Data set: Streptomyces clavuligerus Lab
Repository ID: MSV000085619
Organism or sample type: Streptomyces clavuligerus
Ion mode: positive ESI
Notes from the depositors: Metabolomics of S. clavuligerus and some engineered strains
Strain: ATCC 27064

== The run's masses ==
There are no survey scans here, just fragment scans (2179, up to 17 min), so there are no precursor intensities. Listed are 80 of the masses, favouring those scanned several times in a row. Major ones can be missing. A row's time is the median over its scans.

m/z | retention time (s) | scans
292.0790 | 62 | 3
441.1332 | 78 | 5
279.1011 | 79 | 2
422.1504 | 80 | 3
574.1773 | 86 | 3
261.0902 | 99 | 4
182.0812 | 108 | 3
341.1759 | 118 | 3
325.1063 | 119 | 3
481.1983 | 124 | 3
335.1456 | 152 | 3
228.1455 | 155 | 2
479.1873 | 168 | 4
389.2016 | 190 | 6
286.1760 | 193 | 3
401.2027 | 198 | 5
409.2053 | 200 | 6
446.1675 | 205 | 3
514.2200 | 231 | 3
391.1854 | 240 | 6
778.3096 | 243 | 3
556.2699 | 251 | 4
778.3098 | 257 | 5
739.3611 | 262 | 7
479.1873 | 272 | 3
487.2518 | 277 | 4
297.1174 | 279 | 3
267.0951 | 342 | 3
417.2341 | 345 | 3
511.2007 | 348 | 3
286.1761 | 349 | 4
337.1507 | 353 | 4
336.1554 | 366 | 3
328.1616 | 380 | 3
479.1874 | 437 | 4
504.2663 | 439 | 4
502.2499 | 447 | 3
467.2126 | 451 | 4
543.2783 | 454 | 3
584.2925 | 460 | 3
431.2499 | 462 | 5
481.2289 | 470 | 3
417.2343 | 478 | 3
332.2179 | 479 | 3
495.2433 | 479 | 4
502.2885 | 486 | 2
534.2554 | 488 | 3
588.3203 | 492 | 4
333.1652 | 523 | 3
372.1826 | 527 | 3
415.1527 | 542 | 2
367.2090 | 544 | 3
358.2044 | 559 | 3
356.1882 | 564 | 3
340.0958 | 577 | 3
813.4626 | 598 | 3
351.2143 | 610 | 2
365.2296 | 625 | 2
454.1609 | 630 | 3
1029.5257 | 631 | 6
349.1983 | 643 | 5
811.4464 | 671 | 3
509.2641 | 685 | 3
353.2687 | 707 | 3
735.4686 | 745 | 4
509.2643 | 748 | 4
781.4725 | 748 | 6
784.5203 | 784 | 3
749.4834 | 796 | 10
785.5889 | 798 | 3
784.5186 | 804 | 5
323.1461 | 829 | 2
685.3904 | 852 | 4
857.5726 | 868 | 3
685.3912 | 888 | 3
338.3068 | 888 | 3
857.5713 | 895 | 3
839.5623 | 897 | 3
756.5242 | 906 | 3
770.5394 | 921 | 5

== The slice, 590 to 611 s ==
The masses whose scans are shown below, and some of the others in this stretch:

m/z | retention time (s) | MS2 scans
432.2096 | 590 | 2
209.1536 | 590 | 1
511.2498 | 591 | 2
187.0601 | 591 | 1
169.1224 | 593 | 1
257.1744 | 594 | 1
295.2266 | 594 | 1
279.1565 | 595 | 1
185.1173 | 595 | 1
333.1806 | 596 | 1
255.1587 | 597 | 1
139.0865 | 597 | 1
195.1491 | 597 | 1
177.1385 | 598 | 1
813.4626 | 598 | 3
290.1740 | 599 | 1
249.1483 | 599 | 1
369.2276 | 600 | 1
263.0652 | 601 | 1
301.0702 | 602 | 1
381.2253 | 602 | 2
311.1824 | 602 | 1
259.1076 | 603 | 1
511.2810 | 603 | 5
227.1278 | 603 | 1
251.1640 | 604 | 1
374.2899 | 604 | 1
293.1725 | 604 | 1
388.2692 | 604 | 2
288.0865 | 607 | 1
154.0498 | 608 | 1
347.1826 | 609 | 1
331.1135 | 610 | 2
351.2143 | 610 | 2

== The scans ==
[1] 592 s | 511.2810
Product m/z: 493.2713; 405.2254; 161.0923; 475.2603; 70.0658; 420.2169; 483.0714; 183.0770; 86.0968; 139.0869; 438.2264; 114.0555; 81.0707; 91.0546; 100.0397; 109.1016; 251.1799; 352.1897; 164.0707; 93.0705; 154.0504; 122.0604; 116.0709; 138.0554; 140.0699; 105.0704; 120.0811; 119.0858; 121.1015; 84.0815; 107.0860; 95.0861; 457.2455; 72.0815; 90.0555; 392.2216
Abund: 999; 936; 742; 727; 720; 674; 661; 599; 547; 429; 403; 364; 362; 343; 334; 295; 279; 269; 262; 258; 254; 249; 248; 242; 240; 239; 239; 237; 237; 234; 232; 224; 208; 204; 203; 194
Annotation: Ion C29H39N2O6+, likely [M+H]+ of C29H38N2O6; structure open.
Annotated peaks:
70.0658 = C4H8N+
72.0815 = C4H10N+
81.0707 = C6H9+
84.0815 = C5H10N+
86.0968 = C5H12N+
90.0555 = C3H8NO2+
91.0546 = C7H7+
93.0705 = C7H9+
95.0861 = C7H11+
100.0397 = C4H6NO2+
105.0704 = C8H9+
107.0860 = C8H11+
109.1016 = C8H13+
114.0555 = C5H8NO2+
116.0709 = C5H10NO2+
119.0858 = C9H11+
120.0811 = C8H10N+
121.1015 = C9H13+
122.0604 = C7H8NO+
138.0554 = C7H8NO2+
139.0869 = C7H11N2O+
140.0699 = C7H10NO2+
154.0504 = C7H8NO3+
161.0923 = C6H13N2O3+
164.0707 = C9H10NO2+
183.0770 = C8H11N2O3+
251.1799 = C19H23+
352.1897 = C19H28O6+•
392.2216 = C25H30NO3+ loss of C4H9NO3
420.2169 = C26H30NO4+ loss of C3H9NO2
457.2455 = C26H35NO6+•
475.2603 = C29H35N2O4+ loss of 2 H2O
493.2713 = C29H37N2O5+ loss of H2O

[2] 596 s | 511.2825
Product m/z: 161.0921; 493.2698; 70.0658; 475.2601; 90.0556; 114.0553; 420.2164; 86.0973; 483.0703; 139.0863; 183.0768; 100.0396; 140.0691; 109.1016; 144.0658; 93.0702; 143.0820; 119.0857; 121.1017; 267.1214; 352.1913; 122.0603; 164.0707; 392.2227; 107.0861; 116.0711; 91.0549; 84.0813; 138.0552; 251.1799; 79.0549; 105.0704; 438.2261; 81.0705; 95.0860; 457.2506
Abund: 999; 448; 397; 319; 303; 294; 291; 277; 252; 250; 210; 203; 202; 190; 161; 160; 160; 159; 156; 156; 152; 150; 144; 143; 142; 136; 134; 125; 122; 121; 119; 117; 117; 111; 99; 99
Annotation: Small ions: 161.0921 C6H13N2O3+, 144.0658 C6H10NO3+, 143.0820 C6H11N2O2+, 138.0552 C7H8NO2+, 122.0603 C7H8NO+, 121.1017 C9H13+, 119.0857 C9H11+, 116.0711 C5H10NO2+, 114.0553 C5H8NO2+, 109.1016 C8H13+, 107.0861 C8H11+, 105.0704 C8H9+, 100.0396 C4H6NO2+, 95.0860 C7H11+, 93.0702 C7H9+, 91.0549 C7H7+, 90.0556 C3H8NO2+, 84.0813 C5H10N+, 81.0705 C6H9+, 79.0549 C6H7+.

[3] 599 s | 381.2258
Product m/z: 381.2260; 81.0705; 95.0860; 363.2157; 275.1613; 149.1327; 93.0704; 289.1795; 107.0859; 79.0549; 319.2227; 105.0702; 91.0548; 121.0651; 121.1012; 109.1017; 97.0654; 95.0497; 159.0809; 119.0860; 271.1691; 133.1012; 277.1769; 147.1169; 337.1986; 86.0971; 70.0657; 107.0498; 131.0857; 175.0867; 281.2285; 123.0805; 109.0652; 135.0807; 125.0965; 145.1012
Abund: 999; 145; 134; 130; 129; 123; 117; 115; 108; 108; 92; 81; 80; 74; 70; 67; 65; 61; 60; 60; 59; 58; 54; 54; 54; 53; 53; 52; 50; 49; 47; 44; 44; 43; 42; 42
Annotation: Losses from the precursor: H2O to 363.2157. Small ions: 149.1327 C11H17+, 147.1169 C11H15+, 145.1012 C11H13+, 135.0807 C9H11O+, 133.1012 C10H13+, 131.0857 C10H11+, 125.0965 C8H13O+, 123.0805 C8H11O+, 121.1012 C9H13+, 121.0651 C8H9O+, 119.0860 C9H11+, 109.1017 C8H13+, 109.0652 C7H9O+, 107.0859 C8H11+, 107.0498 C7H7O+, 105.0702 C8H9+, 97.0654 C6H9O+, 95.0860 C7H11+, 95.0497 C6H7O+, 93.0704 C7H9+, 91.0548 C7H7+, 86.0971 C5H12N+, 81.0705 C6H9+, 70.0657 C4H8N+. Commonly read as 91.0548 (benzyl or tropylium), 86.0971 (leucine or isoleucine immonium), 70.0657 (proline immonium), though other structures fit.

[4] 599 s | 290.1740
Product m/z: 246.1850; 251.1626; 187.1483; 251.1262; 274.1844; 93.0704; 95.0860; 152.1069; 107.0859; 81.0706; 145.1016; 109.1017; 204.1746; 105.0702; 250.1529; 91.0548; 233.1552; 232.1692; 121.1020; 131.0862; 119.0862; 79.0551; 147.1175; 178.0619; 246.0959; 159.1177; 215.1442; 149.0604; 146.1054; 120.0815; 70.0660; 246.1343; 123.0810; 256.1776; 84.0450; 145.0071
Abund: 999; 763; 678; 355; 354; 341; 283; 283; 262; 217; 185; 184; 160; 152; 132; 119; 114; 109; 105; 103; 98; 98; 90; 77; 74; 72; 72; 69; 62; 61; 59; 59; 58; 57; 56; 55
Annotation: Tentative composition C17H24NO3+. Another ion of the same compound would help confirm this.
Annotated peaks:
70.0660 = C4H8N+
79.0551 = C6H7+
81.0706 = C6H9+
84.0450 = C4H6NO+
91.0548 = C7H7+ loss of C10H17NO3
93.0704 = C7H9+ loss of C10H15NO3
95.0860 = C7H11+ loss of C10H13NO3
105.0702 = C8H9+ loss of C9H15NO3
107.0859 = C8H11+ loss of C9H13NO3
109.1017 = C8H13+ loss of C9H11NO3
119.0862 = C9H11+ loss of C8H13NO3
120.0815 = C8H10N+ loss of C9H14O3
121.1020 = C9H13+ loss of C8H11NO3
123.0810 = C8H11O+ loss of C9H13NO2
131.0862 = C10H11+ loss of C7H13NO3
145.1016 = C11H13+ loss of C6H11NO3
147.1175 = C11H15+ loss of C6H9NO3
149.0604 = C9H9O2+ loss of C8H15NO
152.1069 = C9H14NO+ loss of C8H10O2
159.1177 = C12H15+ loss of C5H9NO3
187.1483 = C14H19+ loss of C3H5NO3
204.1746 = C14H22N+ loss of C3H2O3
215.1442 = C15H19O+ loss of C2H5NO2
232.1692 = C15H22NO+ loss of C2H2O2
246.1850 = C16H24NO+ loss of CO2

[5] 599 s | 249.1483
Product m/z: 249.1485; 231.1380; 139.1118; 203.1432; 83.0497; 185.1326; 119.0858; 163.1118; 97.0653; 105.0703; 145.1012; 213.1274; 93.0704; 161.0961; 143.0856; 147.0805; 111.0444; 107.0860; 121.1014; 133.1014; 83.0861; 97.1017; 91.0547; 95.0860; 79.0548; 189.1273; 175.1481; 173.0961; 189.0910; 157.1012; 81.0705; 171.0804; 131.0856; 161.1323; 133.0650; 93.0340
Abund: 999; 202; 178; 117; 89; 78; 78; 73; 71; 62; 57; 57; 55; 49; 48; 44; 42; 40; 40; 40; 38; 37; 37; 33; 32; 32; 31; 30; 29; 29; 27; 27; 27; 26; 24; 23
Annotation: Ion C15H21O3+, likely [M+H]+ of C15H20O3; structure open.
Annotated peaks:
79.0548 = C6H7+ loss of C9H14O3
81.0705 = C6H9+ loss of C9H12O3
83.0497 = C5H7O+ loss of C10H14O2
83.0861 = C6H11+ loss of C9H10O3
91.0547 = C7H7+ loss of C8H14O3
93.0340 = C6H5O+ loss of C9H16O2
93.0704 = C7H9+ loss of C8H12O3
95.0860 = C7H11+ loss of C8H10O3
97.0653 = C6H9O+ loss of C9H12O2
97.1017 = C7H13+ loss of C8H8O3
105.0703 = C8H9+ loss of C7H12O3
107.0860 = C8H11+ loss of C7H10O3
111.0444 = C6H7O2+ loss of C9H14O
119.0858 = C9H11+ loss of C6H10O3
121.1014 = C9H13+ loss of C6H8O3
131.0856 = C10H11+ loss of C5H10O3
133.0650 = C9H9O+ loss of C6H12O2
133.1014 = C10H13+ loss of C5H8O3
139.1118 = C9H15O+ loss of C6H6O2
143.0856 = C11H11+ loss of C4H10O3
145.1012 = C11H13+ loss of C4H8O3
147.0805 = C10H11O+ loss of C5H10O2
157.1012 = C12H13+ loss of C3H8O3
161.0961 = C11H13O+ loss of C4H8O2
161.1323 = C12H17+ loss of C3H4O3
163.1118 = C11H15O+ loss of C4H6O2
171.0804 = C12H11O+
173.0961 = C12H13O+ loss of C3H8O2
175.1481 = C13H19+ loss of C2H2O3
185.1326 = C14H17+ loss of CH2O2 + H2O
189.0910 = C12H13O2+ loss of C3H8O
189.1273 = C13H17O+ loss of C2H4O2
203.1432 = C14H19O+ loss of CH2O2
213.1274 = C15H17O+ loss of 2 H2O
231.1380 = C15H19O2+ loss of H2O
249.1485 = precursor

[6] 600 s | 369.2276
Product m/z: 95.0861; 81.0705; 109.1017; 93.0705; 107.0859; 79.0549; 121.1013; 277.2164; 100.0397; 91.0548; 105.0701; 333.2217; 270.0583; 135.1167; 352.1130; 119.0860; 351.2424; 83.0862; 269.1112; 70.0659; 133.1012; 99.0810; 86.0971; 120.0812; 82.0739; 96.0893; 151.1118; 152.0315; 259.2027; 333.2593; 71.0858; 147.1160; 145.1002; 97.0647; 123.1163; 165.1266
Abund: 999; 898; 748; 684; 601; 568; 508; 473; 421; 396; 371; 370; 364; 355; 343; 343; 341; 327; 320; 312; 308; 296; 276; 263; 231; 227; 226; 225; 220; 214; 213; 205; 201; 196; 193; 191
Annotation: Small ions: 151.1118 C10H15O+, 135.1167 C10H15+, 133.1012 C10H13+, 121.1013 C9H13+, 120.0812 C8H10N+, 119.0860 C9H11+, 109.1017 C8H13+, 107.0859 C8H11+, 105.0701 C8H9+, 100.0397 C4H6NO2+, 99.0810 C6H11O+, 97.0647 C6H9O+, 95.0861 C7H11+, 93.0705 C7H9+, 91.0548 C7H7+, 86.0971 C5H12N+, 83.0862 C6H11+, 81.0705 C6H9+, 71.0858 C5H11+. Commonly read as 120.0812 (phenylalanine immonium), 91.0548 (benzyl or tropylium), 86.0971 (leucine or isoleucine immonium), though other structures fit.

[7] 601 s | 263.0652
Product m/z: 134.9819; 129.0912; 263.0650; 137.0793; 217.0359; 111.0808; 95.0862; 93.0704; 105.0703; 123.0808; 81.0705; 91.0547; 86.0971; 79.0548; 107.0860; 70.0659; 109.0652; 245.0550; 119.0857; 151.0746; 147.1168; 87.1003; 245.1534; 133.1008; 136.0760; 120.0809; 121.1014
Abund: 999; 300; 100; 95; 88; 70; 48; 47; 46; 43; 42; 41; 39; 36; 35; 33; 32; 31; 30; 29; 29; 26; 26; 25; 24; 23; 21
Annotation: Small ions: 111.0808 C7H11O+. Ranked ion formulas (unconfirmed): C8H17NaO6P+, score 0.35.

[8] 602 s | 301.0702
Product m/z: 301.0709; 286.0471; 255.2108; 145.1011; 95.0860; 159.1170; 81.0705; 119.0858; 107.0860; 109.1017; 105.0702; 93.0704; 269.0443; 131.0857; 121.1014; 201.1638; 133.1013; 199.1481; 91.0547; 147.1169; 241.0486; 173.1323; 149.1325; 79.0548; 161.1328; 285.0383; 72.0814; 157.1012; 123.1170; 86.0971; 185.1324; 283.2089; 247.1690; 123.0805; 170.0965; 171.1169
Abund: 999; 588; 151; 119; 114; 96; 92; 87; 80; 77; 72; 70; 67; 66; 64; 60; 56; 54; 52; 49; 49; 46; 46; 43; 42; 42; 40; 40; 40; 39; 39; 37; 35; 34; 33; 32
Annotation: Tentative composition C16H13O6+.

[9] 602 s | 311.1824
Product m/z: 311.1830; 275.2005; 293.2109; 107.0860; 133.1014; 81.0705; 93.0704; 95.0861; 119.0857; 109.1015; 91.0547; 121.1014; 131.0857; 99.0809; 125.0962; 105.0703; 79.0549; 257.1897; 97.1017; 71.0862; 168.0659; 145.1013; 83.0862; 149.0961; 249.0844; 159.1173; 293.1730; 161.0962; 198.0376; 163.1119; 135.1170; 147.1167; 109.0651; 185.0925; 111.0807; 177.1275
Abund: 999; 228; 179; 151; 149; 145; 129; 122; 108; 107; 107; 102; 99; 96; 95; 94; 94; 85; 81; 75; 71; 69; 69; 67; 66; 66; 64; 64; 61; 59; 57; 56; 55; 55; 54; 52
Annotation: Losses from the precursor: H2O to 293.1730. Small ions: 159.1173 C12H15+, 147.1167 C11H15+, 145.1013 C11H13+, 135.1170 C10H15+, 133.1014 C10H13+, 131.0857 C10H11+, 125.0962 C8H13O+, 121.1014 C9H13+, 119.0857 C9H11+, 111.0807 C7H11O+, 109.1015 C8H13+, 109.0651 C7H9O+, 107.0860 C8H11+, 105.0703 C8H9+, 99.0809 C6H11O+, 97.1017 C7H13+, 95.0861 C7H11+, 93.0704 C7H9+, 91.0547 C7H7+, 83.0862 C6H11+, 81.0705 C6H9+, 79.0549 C6H7+. Commonly read as 91.0547 (benzyl or tropylium), though other structures fit.

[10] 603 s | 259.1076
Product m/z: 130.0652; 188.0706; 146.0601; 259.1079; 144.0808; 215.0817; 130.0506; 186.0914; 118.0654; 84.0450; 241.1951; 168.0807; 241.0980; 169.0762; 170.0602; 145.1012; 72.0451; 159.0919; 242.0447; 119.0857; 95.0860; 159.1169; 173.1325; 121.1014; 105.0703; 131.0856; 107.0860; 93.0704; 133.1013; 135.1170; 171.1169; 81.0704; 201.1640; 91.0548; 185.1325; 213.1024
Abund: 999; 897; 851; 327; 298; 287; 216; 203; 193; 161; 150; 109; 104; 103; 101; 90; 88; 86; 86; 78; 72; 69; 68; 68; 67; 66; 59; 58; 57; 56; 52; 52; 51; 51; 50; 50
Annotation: Ion C14H15N2O3+, likely [M+H]+ of C14H14N2O3; structure open.
Annotated peaks:
72.0451 = C3H6NO+ loss of C11H9NO2
81.0704 = C6H9+ loss of C8H6N2O3
84.0450 = C4H6NO+ loss of C10H9NO2
91.0548 = C7H7+ loss of C7H8N2O3
93.0704 = C7H9+ loss of C7H6N2O3
95.0860 = C7H11+ loss of C7H4N2O3
105.0703 = C8H9+ loss of C6H6N2O3
107.0860 = C8H11+ loss of C6H4N2O3
118.0654 = C8H8N+ loss of C6H7NO3
119.0857 = C9H11+ loss of C5H4N2O3
130.0506 = C5H8NO3+ loss of C9H7N
130.0652 = C9H8N+ loss of C5H7NO3
131.0856 = C10H11+ loss of C4H4N2O3
133.1013 = C10H13+ loss of C4H2N2O3
144.0808 = C10H10N+ loss of C4H5NO3
145.1012 = C11H13+ loss of C3H2N2O3
146.0601 = C9H8NO+ loss of C5H7NO2
159.0919 = C10H11N2+ loss of C4H4O3
159.1169 = C12H15+ loss of C2N2O3
168.0807 = C12H10N+ loss of C2H5NO3
169.0762 = C11H9N2+ loss of C3H6O3
170.0602 = C11H8NO+ loss of C3H7NO2
171.1169 = C13H15+ loss of CN2O3
186.0914 = C12H12NO+ loss of C2H3NO2
188.0706 = C11H10NO2+ loss of C3H5NO
213.1024 = C13H13N2O+ loss of CH2O2
215.0817 = C12H11N2O2+ loss of C2H4O
241.0980 = C14H13N2O2+ loss of H2O
259.1079 = precursor

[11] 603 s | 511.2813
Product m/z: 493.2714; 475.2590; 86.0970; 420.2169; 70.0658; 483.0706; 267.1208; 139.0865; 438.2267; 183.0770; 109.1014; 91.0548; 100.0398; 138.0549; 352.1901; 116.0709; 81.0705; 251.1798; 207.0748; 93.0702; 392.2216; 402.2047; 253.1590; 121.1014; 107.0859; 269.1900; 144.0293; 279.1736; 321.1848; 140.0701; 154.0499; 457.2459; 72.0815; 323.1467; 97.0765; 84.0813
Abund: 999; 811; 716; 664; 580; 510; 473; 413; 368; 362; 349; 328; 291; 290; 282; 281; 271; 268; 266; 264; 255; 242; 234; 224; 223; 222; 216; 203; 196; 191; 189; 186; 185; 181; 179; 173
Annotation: Ion C29H39N2O6+, likely [M+H]+ of C29H38N2O6; structure open.
Annotated peaks:
70.0658 = C4H8N+
72.0815 = C4H10N+
81.0705 = C6H9+
84.0813 = C5H10N+
86.0970 = C5H12N+
91.0548 = C7H7+
93.0702 = C7H9+
97.0765 = C5H9N2+
100.0398 = C4H6NO2+
107.0859 = C8H11+
109.1014 = C8H13+
116.0709 = C5H10NO2+
121.1014 = C9H13+
138.0549 = C7H8NO2+
139.0865 = C7H11N2O+
140.0701 = C7H10NO2+
144.0293 = C5H6NO4+
154.0499 = C7H8NO3+
183.0770 = C8H11N2O3+
251.1798 = C19H23+
253.1590 = C18H21O+
269.1900 = C19H25O+
321.1848 = C22H25O2+ loss of C7H14N2O4
392.2216 = C25H30NO3+ loss of C4H9NO3
402.2047 = C23H30O6+•
420.2169 = C26H30NO4+ loss of C3H9NO2
457.2459 = C26H35NO6+•
475.2590 = C29H35N2O4+ loss of 2 H2O
493.2714 = C29H37N2O5+ loss of H2O

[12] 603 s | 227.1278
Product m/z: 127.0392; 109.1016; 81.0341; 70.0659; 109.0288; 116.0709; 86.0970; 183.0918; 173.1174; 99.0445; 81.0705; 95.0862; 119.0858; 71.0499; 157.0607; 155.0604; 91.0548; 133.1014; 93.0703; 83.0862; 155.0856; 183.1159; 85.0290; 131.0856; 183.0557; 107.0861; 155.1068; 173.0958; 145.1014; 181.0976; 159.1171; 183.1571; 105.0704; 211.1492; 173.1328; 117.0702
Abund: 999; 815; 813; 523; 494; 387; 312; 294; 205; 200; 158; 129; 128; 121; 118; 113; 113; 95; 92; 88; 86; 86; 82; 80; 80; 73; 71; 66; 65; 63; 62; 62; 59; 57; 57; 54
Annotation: Losses from the precursor: C5H8O4 to 95.0862, C6H10O4 to 81.0705. Small ions: 173.1328 C13H17+, 173.1174 C9H17O3+, 159.1171 C12H15+, 157.0607 C6H9N2O3+, 155.1068 C9H15O2+, 133.1014 C10H13+, 127.0392 C6H7O3+, 119.0858 C9H11+, 109.1016 C8H13+, 109.0288 C6H5O2+, 107.0861 C8H11+, 105.0704 C8H9+, 99.0445 C5H7O2+, 95.0862 C7H11+, 93.0703 C7H9+, 91.0548 C7H7+, 86.0970 C5H12N+, 85.0290 C4H5O2+, 83.0862 C6H11+, 81.0705 C6H9+, 81.0341 C5H5O+. Commonly read as 86.0970 (leucine or isoleucine immonium), though other structures fit.

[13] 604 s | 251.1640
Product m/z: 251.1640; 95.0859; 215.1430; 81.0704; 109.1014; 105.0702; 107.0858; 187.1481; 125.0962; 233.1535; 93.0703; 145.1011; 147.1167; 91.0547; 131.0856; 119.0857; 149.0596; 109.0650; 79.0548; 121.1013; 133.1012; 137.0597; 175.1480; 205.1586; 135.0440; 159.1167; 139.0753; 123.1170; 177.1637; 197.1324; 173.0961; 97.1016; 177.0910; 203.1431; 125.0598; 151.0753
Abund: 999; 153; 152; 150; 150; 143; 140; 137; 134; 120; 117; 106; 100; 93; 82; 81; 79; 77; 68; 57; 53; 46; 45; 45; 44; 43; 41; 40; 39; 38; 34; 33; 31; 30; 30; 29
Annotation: Composition C15H23O3+; not identified further.
Annotated peaks:
79.0548 = C6H7+ loss of C9H16O3
81.0704 = C6H9+ loss of C9H14O3
91.0547 = C7H7+ loss of C8H16O3
93.0703 = C7H9+ loss of C8H14O3
95.0859 = C7H11+ loss of C8H12O3
97.1016 = C7H13+ loss of C8H10O3
105.0702 = C8H9+ loss of C7H14O3
107.0858 = C8H11+ loss of C7H12O3
109.0650 = C7H9O+ loss of C8H14O2
109.1014 = C8H13+ loss of C7H10O3
119.0857 = C9H11+ loss of C6H12O3
121.1013 = C9H13+ loss of C6H10O3
123.1170 = C9H15+ loss of C6H8O3
125.0598 = C7H9O2+ loss of C8H14O
125.0962 = C8H13O+ loss of C7H10O2
131.0856 = C10H11+ loss of C5H12O3
133.1012 = C10H13+ loss of C5H10O3
135.0440 = C8H7O2+ loss of C7H16O
137.0597 = C8H9O2+ loss of C7H14O
139.0753 = C8H11O2+ loss of C7H12O
145.1011 = C11H13+ loss of C4H10O3
147.1167 = C11H15+ loss of C4H8O3
149.0596 = C9H9O2+ loss of C6H14O
151.0753 = C9H11O2+ loss of C6H12O
159.1167 = C12H15+ loss of C3H8O3
173.0961 = C12H13O+
175.1480 = C13H19+ loss of C2H4O3
177.0910 = C11H13O2+ loss of C4H10O
177.1637 = C13H21+ loss of C2H2O3
187.1481 = C14H19+ loss of CH2O2 + H2O
197.1324 = C15H17+ loss of 3 H2O
203.1431 = C14H19O+ loss of CH4O2
205.1586 = C14H21O+ loss of CH2O2
215.1430 = C15H19O+ loss of 2 H2O
233.1535 = C15H21O2+ loss of H2O
251.1640 = precursor

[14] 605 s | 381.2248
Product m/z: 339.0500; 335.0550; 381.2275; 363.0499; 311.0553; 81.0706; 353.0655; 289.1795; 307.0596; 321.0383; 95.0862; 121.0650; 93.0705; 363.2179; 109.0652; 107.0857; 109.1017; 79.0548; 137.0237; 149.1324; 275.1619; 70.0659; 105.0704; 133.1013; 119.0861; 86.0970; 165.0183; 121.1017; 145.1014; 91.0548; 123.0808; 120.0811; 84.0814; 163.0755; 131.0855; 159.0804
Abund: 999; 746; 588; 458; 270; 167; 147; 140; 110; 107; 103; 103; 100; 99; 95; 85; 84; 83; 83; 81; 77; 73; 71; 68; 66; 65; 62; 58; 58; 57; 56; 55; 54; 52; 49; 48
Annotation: Small ions: 149.1324 C11H17+, 145.1014 C11H13+, 133.1013 C10H13+, 123.0808 C8H11O+, 121.1017 C9H13+, 121.0650 C8H9O+, 120.0811 C8H10N+, 119.0861 C9H11+, 109.1017 C8H13+, 109.0652 C7H9O+, 107.0857 C8H11+, 105.0704 C8H9+, 95.0862 C7H11+, 93.0705 C7H9+, 91.0548 C7H7+, 86.0970 C5H12N+, 84.0814 C5H10N+, 81.0706 C6H9+, 79.0548 C6H7+.

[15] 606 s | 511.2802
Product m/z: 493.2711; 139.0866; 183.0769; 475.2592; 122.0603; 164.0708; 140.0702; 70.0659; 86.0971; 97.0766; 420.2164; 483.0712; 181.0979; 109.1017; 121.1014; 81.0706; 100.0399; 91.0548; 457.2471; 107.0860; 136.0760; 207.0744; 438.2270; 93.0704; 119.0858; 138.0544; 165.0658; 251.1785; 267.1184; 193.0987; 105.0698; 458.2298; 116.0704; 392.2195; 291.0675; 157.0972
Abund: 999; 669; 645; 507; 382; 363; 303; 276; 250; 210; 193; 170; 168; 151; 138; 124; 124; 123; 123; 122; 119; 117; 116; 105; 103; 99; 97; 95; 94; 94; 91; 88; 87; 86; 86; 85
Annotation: Composition C29H39N2O6+; not identified further. Likely class: Prenol lipids.
Annotated peaks:
70.0659 = C4H8N+
81.0706 = C6H9+
86.0971 = C5H12N+
91.0548 = C7H7+
93.0704 = C7H9+
97.0766 = C5H9N2+
100.0399 = C4H6NO2+
105.0698 = C8H9+
107.0860 = C8H11+
109.1017 = C8H13+
116.0704 = C5H10NO2+
119.0858 = C9H11+
121.1014 = C9H13+
122.0603 = C7H8NO+
136.0760 = C8H10NO+
138.0544 = C7H8NO2+
139.0866 = C7H11N2O+
140.0702 = C7H10NO2+
157.0972 = C7H13N2O2+
164.0708 = C9H10NO2+
165.0658 = C8H9N2O2+
181.0979 = C9H13N2O2+
183.0769 = C8H11N2O3+
420.2164 = C26H30NO4+ loss of C3H9NO2
438.2270 = C26H32NO5+ loss of C3H7NO
457.2471 = C26H35NO6+•
475.2592 = C29H35N2O4+ loss of 2 H2O
493.2711 = C29H37N2O5+ loss of H2O

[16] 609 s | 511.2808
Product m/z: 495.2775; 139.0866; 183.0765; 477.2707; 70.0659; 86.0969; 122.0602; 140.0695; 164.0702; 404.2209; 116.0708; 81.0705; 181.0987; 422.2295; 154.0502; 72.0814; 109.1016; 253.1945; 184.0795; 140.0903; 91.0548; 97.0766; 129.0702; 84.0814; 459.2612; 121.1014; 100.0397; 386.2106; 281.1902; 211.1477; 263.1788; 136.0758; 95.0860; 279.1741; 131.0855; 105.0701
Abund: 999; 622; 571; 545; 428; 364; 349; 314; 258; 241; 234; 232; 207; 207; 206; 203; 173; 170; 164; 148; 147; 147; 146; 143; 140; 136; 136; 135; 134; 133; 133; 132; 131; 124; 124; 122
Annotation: Ion C29H39N2O6+, likely [M+H]+ of C29H38N2O6; structure open. A better scan would help confirm this.
Annotated peaks:
70.0659 = C4H8N+
72.0814 = C4H10N+
81.0705 = C6H9+
84.0814 = C5H10N+
86.0969 = C5H12N+
91.0548 = C7H7+
95.0860 = C7H11+
97.0766 = C5H9N2+
100.0397 = C4H6NO2+
105.0701 = C8H9+
109.1016 = C8H13+
116.0708 = C5H10NO2+
121.1014 = C9H13+
122.0602 = C7H8NO+
129.0702 = C10H9+
131.0855 = C10H11+
136.0758 = C8H10NO+
139.0866 = C7H11N2O+
154.0502 = C7H8NO3+
164.0702 = C9H10NO2+
183.0765 = C8H11N2O3+
211.1477 = C16H19+
279.1741 = C20H23O+
281.1902 = C20H25O+
386.2106 = C23H30O5+•
404.2209 = C23H32O6+•
459.2612 = C26H37NO6+•

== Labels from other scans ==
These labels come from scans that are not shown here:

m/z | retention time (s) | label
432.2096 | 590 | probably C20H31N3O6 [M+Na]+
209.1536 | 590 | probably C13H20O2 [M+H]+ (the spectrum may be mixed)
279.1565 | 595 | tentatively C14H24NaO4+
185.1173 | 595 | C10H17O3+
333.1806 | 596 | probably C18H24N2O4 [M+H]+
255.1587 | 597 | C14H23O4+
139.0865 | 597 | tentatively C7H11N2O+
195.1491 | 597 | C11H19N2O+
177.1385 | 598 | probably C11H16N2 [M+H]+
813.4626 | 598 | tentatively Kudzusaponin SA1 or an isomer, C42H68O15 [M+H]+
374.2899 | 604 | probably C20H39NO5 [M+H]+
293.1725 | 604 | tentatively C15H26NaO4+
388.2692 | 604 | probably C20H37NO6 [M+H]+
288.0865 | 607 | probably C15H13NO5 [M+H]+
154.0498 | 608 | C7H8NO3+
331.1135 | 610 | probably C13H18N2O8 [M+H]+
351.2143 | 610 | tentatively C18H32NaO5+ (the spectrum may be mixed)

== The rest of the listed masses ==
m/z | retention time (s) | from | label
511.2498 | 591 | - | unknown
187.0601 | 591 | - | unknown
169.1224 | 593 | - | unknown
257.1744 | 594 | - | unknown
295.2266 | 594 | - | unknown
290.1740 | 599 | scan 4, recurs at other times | tentatively C17H24NO3+ (perhaps background, or a peak's tail)
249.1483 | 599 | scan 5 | probably C15H20O3 [M+H]+
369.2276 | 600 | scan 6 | unknown
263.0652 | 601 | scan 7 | unknown
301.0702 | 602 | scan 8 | tentatively C16H13O6+
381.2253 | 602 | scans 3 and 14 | unknown
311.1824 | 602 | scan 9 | unknown
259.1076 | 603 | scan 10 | probably C14H14N2O3 [M+H]+
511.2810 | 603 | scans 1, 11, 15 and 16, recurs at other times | probably C29H38N2O6 [M+H]+ (perhaps background, or a peak's tail)
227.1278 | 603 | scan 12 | unknown
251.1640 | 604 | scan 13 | C15H23O3+
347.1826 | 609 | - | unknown